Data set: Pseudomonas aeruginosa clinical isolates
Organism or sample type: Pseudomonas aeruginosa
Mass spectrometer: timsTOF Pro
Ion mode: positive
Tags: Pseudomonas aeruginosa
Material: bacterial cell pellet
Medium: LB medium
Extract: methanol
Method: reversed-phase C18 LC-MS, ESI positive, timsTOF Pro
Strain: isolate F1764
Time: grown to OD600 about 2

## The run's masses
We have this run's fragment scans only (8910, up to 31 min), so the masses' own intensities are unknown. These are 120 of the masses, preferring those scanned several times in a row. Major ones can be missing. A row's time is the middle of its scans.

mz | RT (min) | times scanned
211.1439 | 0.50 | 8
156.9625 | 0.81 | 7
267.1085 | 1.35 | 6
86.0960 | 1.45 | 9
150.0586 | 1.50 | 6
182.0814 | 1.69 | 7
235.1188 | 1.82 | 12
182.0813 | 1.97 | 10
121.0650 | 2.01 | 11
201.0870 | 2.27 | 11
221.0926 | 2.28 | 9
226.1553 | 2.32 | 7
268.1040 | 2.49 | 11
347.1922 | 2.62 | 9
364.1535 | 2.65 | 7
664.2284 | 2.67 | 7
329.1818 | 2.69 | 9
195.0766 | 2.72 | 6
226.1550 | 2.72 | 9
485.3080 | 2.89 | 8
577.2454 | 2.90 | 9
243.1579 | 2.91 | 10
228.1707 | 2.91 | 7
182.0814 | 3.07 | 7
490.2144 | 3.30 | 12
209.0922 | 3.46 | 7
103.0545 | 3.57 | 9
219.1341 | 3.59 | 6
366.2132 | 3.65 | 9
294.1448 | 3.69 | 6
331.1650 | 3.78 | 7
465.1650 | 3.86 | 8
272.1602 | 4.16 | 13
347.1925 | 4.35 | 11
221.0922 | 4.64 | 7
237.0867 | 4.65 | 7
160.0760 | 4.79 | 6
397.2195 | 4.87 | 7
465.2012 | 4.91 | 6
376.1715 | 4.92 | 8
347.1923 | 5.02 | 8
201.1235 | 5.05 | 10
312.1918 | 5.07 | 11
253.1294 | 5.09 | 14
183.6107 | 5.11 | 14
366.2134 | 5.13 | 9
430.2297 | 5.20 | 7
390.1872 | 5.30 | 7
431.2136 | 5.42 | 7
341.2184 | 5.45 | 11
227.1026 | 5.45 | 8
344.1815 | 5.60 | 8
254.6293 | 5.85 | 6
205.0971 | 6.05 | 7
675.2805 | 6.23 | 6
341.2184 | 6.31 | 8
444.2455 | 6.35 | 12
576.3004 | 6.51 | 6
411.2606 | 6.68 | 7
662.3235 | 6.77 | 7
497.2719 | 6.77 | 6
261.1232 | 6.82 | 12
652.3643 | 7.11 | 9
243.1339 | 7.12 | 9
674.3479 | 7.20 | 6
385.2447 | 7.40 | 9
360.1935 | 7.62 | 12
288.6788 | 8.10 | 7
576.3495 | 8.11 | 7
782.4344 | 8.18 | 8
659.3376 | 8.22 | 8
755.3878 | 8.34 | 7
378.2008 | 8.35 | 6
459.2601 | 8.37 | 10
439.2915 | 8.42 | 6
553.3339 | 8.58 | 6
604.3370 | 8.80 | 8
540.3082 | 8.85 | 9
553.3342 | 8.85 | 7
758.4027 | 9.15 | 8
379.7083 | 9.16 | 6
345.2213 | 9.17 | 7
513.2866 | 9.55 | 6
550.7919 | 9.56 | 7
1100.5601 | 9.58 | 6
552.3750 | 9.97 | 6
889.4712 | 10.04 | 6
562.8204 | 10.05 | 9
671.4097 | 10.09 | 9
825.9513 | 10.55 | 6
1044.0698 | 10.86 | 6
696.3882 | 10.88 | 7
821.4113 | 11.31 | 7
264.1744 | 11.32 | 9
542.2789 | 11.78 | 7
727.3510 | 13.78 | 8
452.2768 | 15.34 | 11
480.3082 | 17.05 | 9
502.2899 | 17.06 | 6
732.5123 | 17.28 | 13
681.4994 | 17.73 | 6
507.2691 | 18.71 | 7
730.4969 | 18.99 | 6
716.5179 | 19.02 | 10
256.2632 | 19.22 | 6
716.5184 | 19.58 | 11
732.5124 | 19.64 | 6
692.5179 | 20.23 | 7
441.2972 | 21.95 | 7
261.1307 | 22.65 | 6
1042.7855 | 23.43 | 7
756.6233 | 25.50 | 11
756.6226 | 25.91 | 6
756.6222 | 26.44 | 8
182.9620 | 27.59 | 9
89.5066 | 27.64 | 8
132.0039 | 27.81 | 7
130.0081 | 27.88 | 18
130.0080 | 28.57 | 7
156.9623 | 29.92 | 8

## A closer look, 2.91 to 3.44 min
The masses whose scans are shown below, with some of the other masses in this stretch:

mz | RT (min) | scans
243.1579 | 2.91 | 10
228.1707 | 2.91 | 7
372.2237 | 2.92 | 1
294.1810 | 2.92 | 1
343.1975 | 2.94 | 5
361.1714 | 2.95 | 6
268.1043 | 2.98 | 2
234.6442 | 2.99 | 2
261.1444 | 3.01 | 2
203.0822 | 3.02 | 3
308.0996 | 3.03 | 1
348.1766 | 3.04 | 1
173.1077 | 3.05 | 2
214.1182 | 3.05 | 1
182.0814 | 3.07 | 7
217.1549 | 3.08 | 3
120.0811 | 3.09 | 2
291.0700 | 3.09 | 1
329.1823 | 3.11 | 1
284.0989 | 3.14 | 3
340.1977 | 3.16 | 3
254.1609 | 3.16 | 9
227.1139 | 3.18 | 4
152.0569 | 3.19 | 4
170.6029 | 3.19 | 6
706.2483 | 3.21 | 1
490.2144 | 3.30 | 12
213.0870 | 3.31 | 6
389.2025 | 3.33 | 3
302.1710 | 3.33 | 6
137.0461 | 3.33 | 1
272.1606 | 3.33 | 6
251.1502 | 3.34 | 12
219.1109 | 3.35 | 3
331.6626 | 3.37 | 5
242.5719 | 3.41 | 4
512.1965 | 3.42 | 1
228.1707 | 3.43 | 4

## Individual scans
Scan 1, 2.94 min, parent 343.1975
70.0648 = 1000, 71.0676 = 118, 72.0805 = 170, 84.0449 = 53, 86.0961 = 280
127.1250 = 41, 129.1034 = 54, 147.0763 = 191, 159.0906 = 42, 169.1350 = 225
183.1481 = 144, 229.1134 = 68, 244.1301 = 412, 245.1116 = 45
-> Tentatively Val-Pro-Gln, CC(C)C(N)C(=O)N1CCCC1C(=O)NC(CCC(N)=O)C(=O)O or a related isomer (C15H26N4O5, [M+H]+). Class: Carboxylic acids and derivatives.
Annotated peaks: 70.0648: C4H8N+; 72.0805: C4H10N+; 84.0449: C4H6NO+; 86.0961: C5H12N+; 147.0763: C5H11N2O3+; 244.1301: C10H18N3O4+ loss of C5H9NO

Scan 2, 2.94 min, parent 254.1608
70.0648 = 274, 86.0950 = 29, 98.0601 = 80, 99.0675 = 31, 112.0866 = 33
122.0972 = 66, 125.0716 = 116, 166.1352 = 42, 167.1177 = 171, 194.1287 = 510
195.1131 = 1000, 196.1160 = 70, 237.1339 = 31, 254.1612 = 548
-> Tentatively Verpacamide A, NC(N)=NCCCC1NC(=O)C2CCCN2C1=O or a related isomer (C11H19N5O2, [M+H]+).
Annotated peaks: 70.0648: C4H8N+; 98.0601: C5H8NO+; 122.0972: C8H12N+; 125.0716: C6H9N2O+; 167.1177: C9H15N2O+ loss of C2H5N3O; 194.1287: C10H16N3O+ loss of CH4N2O; 195.1131: C10H15N2O2+ loss of CH5N3; 254.1612: C11H20N5O2+ precursor

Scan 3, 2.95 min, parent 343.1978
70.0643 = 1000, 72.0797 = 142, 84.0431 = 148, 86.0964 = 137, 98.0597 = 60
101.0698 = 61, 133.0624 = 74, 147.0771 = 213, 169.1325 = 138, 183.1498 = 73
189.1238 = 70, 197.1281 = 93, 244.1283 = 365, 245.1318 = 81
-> Tentatively Val-Pro-Gln, CC(C)C(N)C(=O)N1CCCC1C(=O)NC(CCC(N)=O)C(=O)O or a related isomer (C15H26N4O5, [M+H]+). Class: Carboxylic acids and derivatives.
Annotated peaks: 70.0643: C4H8N+; 86.0964: C5H12N+; 98.0597: C5H8NO+; 147.0771: C5H11N2O3+; 183.1498: C10H19N2O+; 189.1238: C8H17N2O3+; 197.1281: C10H17N2O2+; 244.1283: C10H18N3O4+ loss of C5H9NO

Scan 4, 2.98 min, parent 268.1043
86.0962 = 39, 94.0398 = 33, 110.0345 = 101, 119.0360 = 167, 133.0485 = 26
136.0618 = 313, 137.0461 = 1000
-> Tentatively Adenosine, Nc1ncnc2c1ncn2C1OC(CO)C(O)C1O or a related isomer (C10H13N5O4, [M+H]+). A better scan would help confirm this.
Annotated peaks: 110.0345: C4H4N3O+; 119.0360: C5H3N4+; 136.0618: C5H6N5+; 137.0461: C5H5N4O+
Candidates for C10H13N5O4 [M+H]+, with the chance of each: Adenosine, Nc1ncnc2c1ncn2C1OC(CO)C(O)C1O, p=39%; Nc1ncnc2c1ncn2C(CO)OC(C=O)CO, p=5%; Nc1nncc2c1ncn2C1(O)C(O)COC1CO, p=4%; other, p=52%

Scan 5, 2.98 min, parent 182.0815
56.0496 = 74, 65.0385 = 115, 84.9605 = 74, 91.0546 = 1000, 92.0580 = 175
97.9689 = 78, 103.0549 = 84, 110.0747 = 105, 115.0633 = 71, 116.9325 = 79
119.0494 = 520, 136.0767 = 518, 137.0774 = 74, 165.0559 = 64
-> Tentatively Tyrosine, NC(Cc1ccc(O)cc1)C(=O)O (C9H11NO3, [M+H]+).
Annotated peaks: 56.0496: C3H6N+; 65.0385: C5H5+; 91.0546: C7H7+ loss of C2H5NO3; 103.0549: C8H7+ loss of CH5NO3; 119.0494: C8H7O+ loss of CH5NO2; 136.0767: C8H10NO+ loss of CH2O2
Candidates for C9H11NO3 [M+H]+, with the chance of each: Tyrosine, NC(Cc1ccc(O)cc1)C(=O)O, p=52%; o-Tyrosine, NC(Cc1ccccc1O)C(=O)O, p=27%; other, p=21%

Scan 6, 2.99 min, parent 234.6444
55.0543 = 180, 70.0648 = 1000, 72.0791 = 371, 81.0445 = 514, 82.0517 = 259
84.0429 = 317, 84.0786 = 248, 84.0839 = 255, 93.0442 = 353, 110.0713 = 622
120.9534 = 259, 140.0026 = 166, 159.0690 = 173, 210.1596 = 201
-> Formula: undetermined. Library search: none.

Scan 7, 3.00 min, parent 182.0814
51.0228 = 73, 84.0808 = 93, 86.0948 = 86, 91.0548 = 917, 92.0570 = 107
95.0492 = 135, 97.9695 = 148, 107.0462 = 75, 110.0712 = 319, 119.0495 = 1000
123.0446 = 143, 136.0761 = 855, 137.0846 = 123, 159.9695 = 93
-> Tentatively Tyrosine, NC(Cc1ccc(O)cc1)C(=O)O (C9H11NO3, [M+H]+).
Annotated peaks: 51.0228: C4H3+; 84.0808: C5H10N+ loss of C4H2O3; 91.0548: C7H7+ loss of C2H5NO3; 95.0492: C6H7O+ loss of C3H5NO2; 119.0495: C8H7O+ loss of CH5NO2; 123.0446: C7H7O2+ loss of C2H5NO; 136.0761: C8H10NO+ loss of CH2O2
Candidates for C9H11NO3 [M+H]+, with the chance of each: Tyrosine, NC(Cc1ccc(O)cc1)C(=O)O, p=51%; o-Tyrosine, NC(Cc1ccccc1O)C(=O)O, p=27%; other, p=22%

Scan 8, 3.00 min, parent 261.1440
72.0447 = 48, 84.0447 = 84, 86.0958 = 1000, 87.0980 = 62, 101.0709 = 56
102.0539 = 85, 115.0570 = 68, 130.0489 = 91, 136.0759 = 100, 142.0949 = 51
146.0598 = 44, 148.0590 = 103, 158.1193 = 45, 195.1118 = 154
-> Likely formula C11H20N2O5 ([M+H]+, ion C11H21N2O5+).
Annotated peaks: 72.0447: C3H6NO+; 84.0447: C4H6NO+; 86.0958: C5H12N+; 101.0709: C4H9N2O+; 136.0759: C8H10NO+; 146.0598: C9H8NO+; 195.1118: C10H15N2O2+

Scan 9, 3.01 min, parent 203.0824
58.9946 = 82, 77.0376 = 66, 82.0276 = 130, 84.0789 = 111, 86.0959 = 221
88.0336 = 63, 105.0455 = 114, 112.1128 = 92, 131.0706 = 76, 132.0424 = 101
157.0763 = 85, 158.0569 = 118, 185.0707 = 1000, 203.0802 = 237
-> Tentatively Vasicinone, O=c1c2ccccc2nc2n1CCC2O (C11H10N2O2, [M+H]+).
Annotated peaks: 105.0455: C6H5N2+ loss of C5H6O2; 157.0763: C10H9N2+ loss of CH2O2; 185.0707: C11H9N2O+ loss of H2O; 203.0802: C11H11N2O2+ precursor
Candidates for C11H10N2O2 [M+H]+, with the chance of each: Vasicinone, O=c1c2ccccc2nc2n1CCC2O, p=61%; other, p=39%

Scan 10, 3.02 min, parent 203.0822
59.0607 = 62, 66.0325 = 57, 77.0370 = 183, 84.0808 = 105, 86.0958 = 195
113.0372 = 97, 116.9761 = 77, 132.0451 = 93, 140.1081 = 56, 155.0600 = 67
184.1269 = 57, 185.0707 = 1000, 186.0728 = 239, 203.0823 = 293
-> Tentatively Vasicinone, O=c1c2ccccc2nc2n1CCC2O (C11H10N2O2, [M+H]+).
Annotated peaks: 132.0451: C8H6NO+ loss of C3H5NO; 155.0600: C10H7N2+ loss of CH4O2; 185.0707: C11H9N2O+ loss of H2O; 203.0823: C11H11N2O2+ precursor
Candidates for C11H10N2O2 [M+H]+, with the chance of each: Vasicinone, O=c1c2ccccc2nc2n1CCC2O, p=57%; other, p=43%

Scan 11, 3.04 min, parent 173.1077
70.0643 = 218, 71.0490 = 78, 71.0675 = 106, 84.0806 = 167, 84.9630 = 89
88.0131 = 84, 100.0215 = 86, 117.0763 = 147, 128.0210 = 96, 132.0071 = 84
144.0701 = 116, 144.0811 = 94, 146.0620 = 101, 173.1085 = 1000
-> Ion formula probably C11H13N2+. A better scan would help confirm this.

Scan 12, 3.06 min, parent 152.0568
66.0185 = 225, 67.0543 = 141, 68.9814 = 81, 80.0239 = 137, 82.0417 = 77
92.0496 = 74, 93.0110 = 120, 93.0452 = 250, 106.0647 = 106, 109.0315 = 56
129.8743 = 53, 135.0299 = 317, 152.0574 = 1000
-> Composition C5H6N5O+; not identified further.

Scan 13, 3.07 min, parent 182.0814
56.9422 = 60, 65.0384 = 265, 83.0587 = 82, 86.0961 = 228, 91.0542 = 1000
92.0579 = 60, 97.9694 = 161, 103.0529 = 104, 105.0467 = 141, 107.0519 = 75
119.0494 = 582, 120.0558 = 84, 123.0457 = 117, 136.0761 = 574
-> Tentatively Tyrosine, NC(Cc1ccc(O)cc1)C(=O)O (C9H11NO3, [M+H]+). Class: Carboxylic acids and derivatives.
Annotated peaks: 65.0384: C5H5+; 91.0542: C7H7+ loss of C2H5NO3; 119.0494: C8H7O+ loss of CH5NO2; 136.0761: C8H10NO+ loss of CH2O2
Candidates for C9H11NO3 [M+H]+, with the chance of each: Tyrosine, NC(Cc1ccc(O)cc1)C(=O)O, p=52%; o-Tyrosine, NC(Cc1ccccc1O)C(=O)O, p=27%; other, p=21%

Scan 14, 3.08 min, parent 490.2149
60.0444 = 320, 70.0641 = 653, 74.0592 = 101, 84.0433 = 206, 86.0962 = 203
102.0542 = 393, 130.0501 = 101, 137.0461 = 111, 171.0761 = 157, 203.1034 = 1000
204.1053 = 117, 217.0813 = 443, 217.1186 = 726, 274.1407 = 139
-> Likely formula C19H31N5O10 ([M+H]+, ion C19H32N5O10+). A better scan would help confirm this.
Annotated peaks: 60.0444: C2H6NO+; 86.0962: C5H12N+; 102.0542: C4H8NO2+; 130.0501: C5H8NO3+; 137.0461: C5H5N4O+; 171.0761: C7H11N2O3+; 203.1034: C8H15N2O4+; 217.0813: C8H13N2O5+; 217.1186: C9H17N2O4+; 274.1407: C11H20N3O5+

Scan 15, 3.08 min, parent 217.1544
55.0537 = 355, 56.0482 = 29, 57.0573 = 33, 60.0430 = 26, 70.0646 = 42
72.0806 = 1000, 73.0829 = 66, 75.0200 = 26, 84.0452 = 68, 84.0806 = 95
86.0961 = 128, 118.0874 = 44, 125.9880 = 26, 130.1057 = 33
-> Likely formula C10H20N2O3 ([M+H]+, ion C10H21N2O3+).
Annotated peaks: 55.0537: C4H7+; 70.0646: C4H8N+; 72.0806: C4H10N+; 84.0452: C4H6NO+; 84.0806: C5H10N+; 86.0961: C5H12N+
Candidates for C10H20N2O3 [M+H]+, with the chance of each: Valylvaline, CC(C)C(N)C(=O)NC(C(=O)O)C(C)C, p=20%; other, p=80%

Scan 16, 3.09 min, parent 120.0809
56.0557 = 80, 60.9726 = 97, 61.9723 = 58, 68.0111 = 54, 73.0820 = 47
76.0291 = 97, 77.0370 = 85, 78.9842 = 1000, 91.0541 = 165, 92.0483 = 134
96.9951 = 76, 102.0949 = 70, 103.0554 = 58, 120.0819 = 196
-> Composition C8H10N+; not identified further. A better scan would help confirm this. Some main peaks are unassigned, so the spectrum may be mixed.

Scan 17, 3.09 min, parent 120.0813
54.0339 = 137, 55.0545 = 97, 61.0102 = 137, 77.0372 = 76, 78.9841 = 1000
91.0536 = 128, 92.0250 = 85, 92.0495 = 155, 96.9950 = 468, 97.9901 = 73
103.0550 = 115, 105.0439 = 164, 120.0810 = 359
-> Ion formula probably C8H10N+. Some main peaks are unassigned, so the spectrum may be mixed.

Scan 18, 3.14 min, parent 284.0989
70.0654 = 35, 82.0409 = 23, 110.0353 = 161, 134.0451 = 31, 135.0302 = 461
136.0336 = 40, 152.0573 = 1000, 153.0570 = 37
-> Likely formula C10H13N5O5 ([M+H]+, ion C10H14N5O5+).
Annotated peaks: 110.0353: C4H4N3O+; 135.0302: C5H3N4O+; 152.0573: C5H6N5O+
Candidates for C10H13N5O5 [M+H]+, with the chance of each: Guanosine, Nc1nc2c(ncn2C2OC(CO)C(O)C2O)c(=O)[nH]1, p=36%; other, p=64%

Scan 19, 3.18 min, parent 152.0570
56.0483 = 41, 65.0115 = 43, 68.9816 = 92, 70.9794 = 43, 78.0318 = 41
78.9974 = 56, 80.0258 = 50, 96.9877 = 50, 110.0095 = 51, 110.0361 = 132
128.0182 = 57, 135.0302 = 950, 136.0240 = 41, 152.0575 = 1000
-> Composition C5H6N5O+; not identified further.
Annotated peaks: 135.0302: C5H3N4O+ loss of NH3; 152.0575: C5H6N5O+ precursor

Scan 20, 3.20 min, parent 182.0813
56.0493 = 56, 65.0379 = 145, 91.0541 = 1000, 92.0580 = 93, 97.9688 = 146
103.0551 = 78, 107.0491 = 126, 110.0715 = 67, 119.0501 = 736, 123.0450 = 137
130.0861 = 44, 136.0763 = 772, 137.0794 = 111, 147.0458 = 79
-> Level 3: C9H11NO3 | [M+H]+ | Tyrosine or isomer | NC(Cc1ccc(O)cc1)C(=O)O Alternative with the same formula: 3-Hydroxyphenylalanine (NC(Cc1cccc(O)c1)C(=O)O).
Annotated peaks: 65.0379: C5H5+; 91.0541: C7H7+ loss of C2H5NO3; 103.0551: C8H7+ loss of CH5NO3; 107.0491: C7H7O+ loss of C2H5NO2; 119.0501: C8H7O+ loss of CH5NO2; 123.0450: C7H7O2+ loss of C2H5NO; 136.0763: C8H10NO+ loss of CH2O2

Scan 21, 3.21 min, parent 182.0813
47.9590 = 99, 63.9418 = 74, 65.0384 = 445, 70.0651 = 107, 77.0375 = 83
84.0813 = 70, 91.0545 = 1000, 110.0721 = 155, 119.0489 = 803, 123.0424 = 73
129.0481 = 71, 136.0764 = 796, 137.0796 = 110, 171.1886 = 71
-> [M+H]+ of C9H11NO3. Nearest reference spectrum Tyrosine, NC(Cc1ccc(O)cc1)C(=O)O; the fit is partial, so an isomer is as likely. Alternative with the same formula: 3-Hydroxyphenylalanine (NC(Cc1cccc(O)c1)C(=O)O).
Annotated peaks: 65.0384: C5H5+; 91.0545: C7H7+ loss of C2H5NO3; 119.0489: C8H7O+ loss of CH5NO2; 136.0764: C8H10NO+ loss of CH2O2

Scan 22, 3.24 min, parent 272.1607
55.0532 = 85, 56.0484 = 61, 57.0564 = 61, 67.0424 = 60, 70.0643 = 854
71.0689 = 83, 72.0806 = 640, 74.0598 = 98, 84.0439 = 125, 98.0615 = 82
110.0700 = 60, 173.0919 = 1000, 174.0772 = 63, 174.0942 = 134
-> Likely formula C12H21N3O4 ([M+H]+, ion C12H22N3O4+).
Annotated peaks: 70.0643: C4H8N+; 72.0806: C4H10N+; 74.0598: C3H8NO+; 84.0439: C4H6NO+; 173.0919: C7H13N2O3+ loss of C5H9NO; 174.0772: C7H12NO4+ loss of C5H10N2
Candidates for C12H21N3O4 [M+H]+, with the chance of each: Val-Pro-Gly, CC(C)C(N)C(=O)N1CCCC1C(=O)NCC(=O)O, p=46%; other, p=54%

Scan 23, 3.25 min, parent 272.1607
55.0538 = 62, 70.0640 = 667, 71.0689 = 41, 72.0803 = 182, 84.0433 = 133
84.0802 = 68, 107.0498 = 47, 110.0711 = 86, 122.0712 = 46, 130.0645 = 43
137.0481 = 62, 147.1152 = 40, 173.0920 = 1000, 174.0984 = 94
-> Likely formula C12H21N3O4 ([M+H]+, ion C12H22N3O4+).
Annotated peaks: 55.0538: C4H7+; 72.0803: C4H10N+; 84.0802: C5H10N+; 107.0498: C7H7O+; 110.0711: C5H8N3+; 122.0712: C6H8N3+; 130.0645: C9H8N+; 173.0920: C7H13N2O3+ loss of C5H9NO
Candidates for C12H21N3O4 [M+H]+, with the chance of each: Val-Pro-Gly, CC(C)C(N)C(=O)N1CCCC1C(=O)NCC(=O)O, p=46%; other, p=54%

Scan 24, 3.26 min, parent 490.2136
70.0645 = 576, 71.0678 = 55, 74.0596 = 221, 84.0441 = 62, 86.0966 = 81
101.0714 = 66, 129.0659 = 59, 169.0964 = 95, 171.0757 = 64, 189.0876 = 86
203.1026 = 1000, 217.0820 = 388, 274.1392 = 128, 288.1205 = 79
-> Likely formula C19H31N5O10 ([M+H]+, ion C19H32N5O10+).
Annotated peaks: 70.0645: C4H8N+; 74.0596: C3H8NO+; 84.0441: C4H6NO+; 86.0966: C5H12N+; 101.0714: C4H9N2O+; 129.0659: C5H9N2O2+; 169.0964: C8H13N2O2+; 171.0757: C7H11N2O3+; 189.0876: C7H13N2O4+; 203.1026: C8H15N2O4+; 217.0820: C8H13N2O5+; 274.1392: C11H20N3O5+

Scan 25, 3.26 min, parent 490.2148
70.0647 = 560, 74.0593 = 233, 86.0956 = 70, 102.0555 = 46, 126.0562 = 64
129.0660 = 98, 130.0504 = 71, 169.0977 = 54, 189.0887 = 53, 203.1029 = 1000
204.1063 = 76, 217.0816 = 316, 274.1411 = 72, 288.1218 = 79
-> Likely formula C19H31N5O10 ([M+H]+, ion C19H32N5O10+).
Annotated peaks: 70.0647: C4H8N+; 74.0593: C3H8NO+; 86.0956: C5H12N+; 102.0555: C4H8NO2+; 129.0660: C5H9N2O2+; 130.0504: C5H8NO3+; 169.0977: C8H13N2O2+; 203.1029: C8H15N2O4+; 217.0816: C8H13N2O5+; 288.1218: C16H18NO4+

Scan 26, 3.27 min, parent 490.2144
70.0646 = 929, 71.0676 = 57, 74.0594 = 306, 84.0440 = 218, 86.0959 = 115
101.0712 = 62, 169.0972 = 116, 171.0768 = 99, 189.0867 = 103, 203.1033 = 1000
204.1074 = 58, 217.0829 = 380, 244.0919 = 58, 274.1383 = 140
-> Likely formula C19H31N5O10 ([M+H]+, ion C19H32N5O10+). Class: Polypeptides.
Annotated peaks: 70.0646: C4H8N+; 74.0594: C3H8NO+; 84.0440: C4H6NO+; 86.0959: C5H12N+; 101.0712: C4H9N2O+; 169.0972: C8H13N2O2+; 171.0768: C7H11N2O3+; 189.0867: C7H13N2O4+; 203.1033: C8H15N2O4+; 217.0829: C8H13N2O5+; 244.0919: C9H14N3O5+; 274.1383: C11H20N3O5+

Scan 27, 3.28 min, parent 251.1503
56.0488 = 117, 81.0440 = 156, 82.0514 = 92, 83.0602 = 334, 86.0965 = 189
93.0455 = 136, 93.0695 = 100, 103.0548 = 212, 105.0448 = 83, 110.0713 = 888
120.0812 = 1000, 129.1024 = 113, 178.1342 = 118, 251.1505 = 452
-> Composition C12H19N4O2+; not identified further. Class: Carboxylic acids and derivatives.
Annotated peaks: 56.0488: C3H6N+; 81.0440: C4H5N2+; 83.0602: C4H7N2+; 86.0965: C5H12N+; 93.0455: C5H5N2+; 93.0695: C7H9+; 103.0548: C8H7+; 105.0448: C6H5N2+; 110.0713: C5H8N3+; 120.0812: C8H10N+; 129.1024: C6H13N2O+; 178.1342: C10H16N3+ loss of C2H3NO2; 251.1505: C12H19N4O2+ precursor
Candidates for C12H18N4O2 [M+H]+, with the chance of each: Cyclo(histidyl-leucyl), CC(C)CC1NC(=O)C(Cc2cnc[nH]2)NC1=O, p=13%; other, p=87%

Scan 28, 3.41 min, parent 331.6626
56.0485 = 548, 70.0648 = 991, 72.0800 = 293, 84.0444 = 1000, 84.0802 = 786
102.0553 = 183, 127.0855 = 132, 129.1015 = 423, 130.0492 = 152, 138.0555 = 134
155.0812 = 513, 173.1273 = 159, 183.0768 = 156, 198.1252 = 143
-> Small ions: 130.0492 C5H8NO3+, 102.0553 C4H8NO2+, 84.0802 C5H10N+, 84.0444 C4H6NO+, 72.0800 C4H10N+, 70.0648 C4H8N+. Commonly read as 84.0802 (lysine or pipecolate immonium), 84.0444 (glutamate or glutamine fragment), 70.0648 (proline immonium), though other structures fit. Formula: undetermined. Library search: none.

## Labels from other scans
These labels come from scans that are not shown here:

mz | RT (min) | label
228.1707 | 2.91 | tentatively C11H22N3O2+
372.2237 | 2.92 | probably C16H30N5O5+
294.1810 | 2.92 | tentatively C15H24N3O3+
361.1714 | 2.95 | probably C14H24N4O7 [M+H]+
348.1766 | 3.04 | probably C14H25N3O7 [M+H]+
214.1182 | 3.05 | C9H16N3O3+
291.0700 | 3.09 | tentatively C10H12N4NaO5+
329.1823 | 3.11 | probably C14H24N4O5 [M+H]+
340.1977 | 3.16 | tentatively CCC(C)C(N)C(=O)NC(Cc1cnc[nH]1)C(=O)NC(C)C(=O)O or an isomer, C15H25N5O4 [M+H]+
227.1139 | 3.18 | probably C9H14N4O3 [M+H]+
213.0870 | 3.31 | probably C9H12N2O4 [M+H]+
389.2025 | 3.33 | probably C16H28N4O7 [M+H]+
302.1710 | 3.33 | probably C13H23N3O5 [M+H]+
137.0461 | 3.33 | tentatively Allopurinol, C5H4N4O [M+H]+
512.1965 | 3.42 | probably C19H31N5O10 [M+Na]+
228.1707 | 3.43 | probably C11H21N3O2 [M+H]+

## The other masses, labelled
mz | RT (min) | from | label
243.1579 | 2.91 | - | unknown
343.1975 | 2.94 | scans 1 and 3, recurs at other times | tentatively Val-Pro-Gln or an isomer, C15H26N4O5 [M+H]+ (perhaps background, or a peak's tail)
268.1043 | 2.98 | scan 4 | tentatively Adenosine or an isomer, C10H13N5O4 [M+H]+
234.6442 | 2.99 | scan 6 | unknown
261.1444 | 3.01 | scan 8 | probably C11H20N2O5 [M+H]+
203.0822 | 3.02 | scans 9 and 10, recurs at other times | tentatively Vasicinone, C11H10N2O2 [M+H]+ (perhaps background, or a peak's tail)
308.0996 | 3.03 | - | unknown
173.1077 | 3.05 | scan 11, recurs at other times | tentatively C11H13N2+ (perhaps background, or a peak's tail)
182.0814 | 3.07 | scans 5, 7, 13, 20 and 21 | tentatively Tyrosine, C9H11NO3 [M+H]+
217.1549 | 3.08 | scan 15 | probably C10H20N2O3 [M+H]+
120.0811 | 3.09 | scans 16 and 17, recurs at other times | probably C8H10N+ (the spectrum may be mixed) (perhaps background, or a peak's tail)
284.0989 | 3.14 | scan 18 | probably C10H13N5O5 [M+H]+
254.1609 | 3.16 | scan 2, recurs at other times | tentatively Verpacamide A or an isomer, C11H19N5O2 [M+H]+ (perhaps background, or a peak's tail)
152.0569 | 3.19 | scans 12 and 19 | probably C5H6N5O+
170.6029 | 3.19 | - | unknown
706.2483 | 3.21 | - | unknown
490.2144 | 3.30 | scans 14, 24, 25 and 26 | probably C19H31N5O10 [M+H]+
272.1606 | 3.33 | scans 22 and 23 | probably C12H21N3O4 [M+H]+
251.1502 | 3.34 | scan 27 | C12H19N4O2+
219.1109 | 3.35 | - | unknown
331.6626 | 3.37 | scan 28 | unknown
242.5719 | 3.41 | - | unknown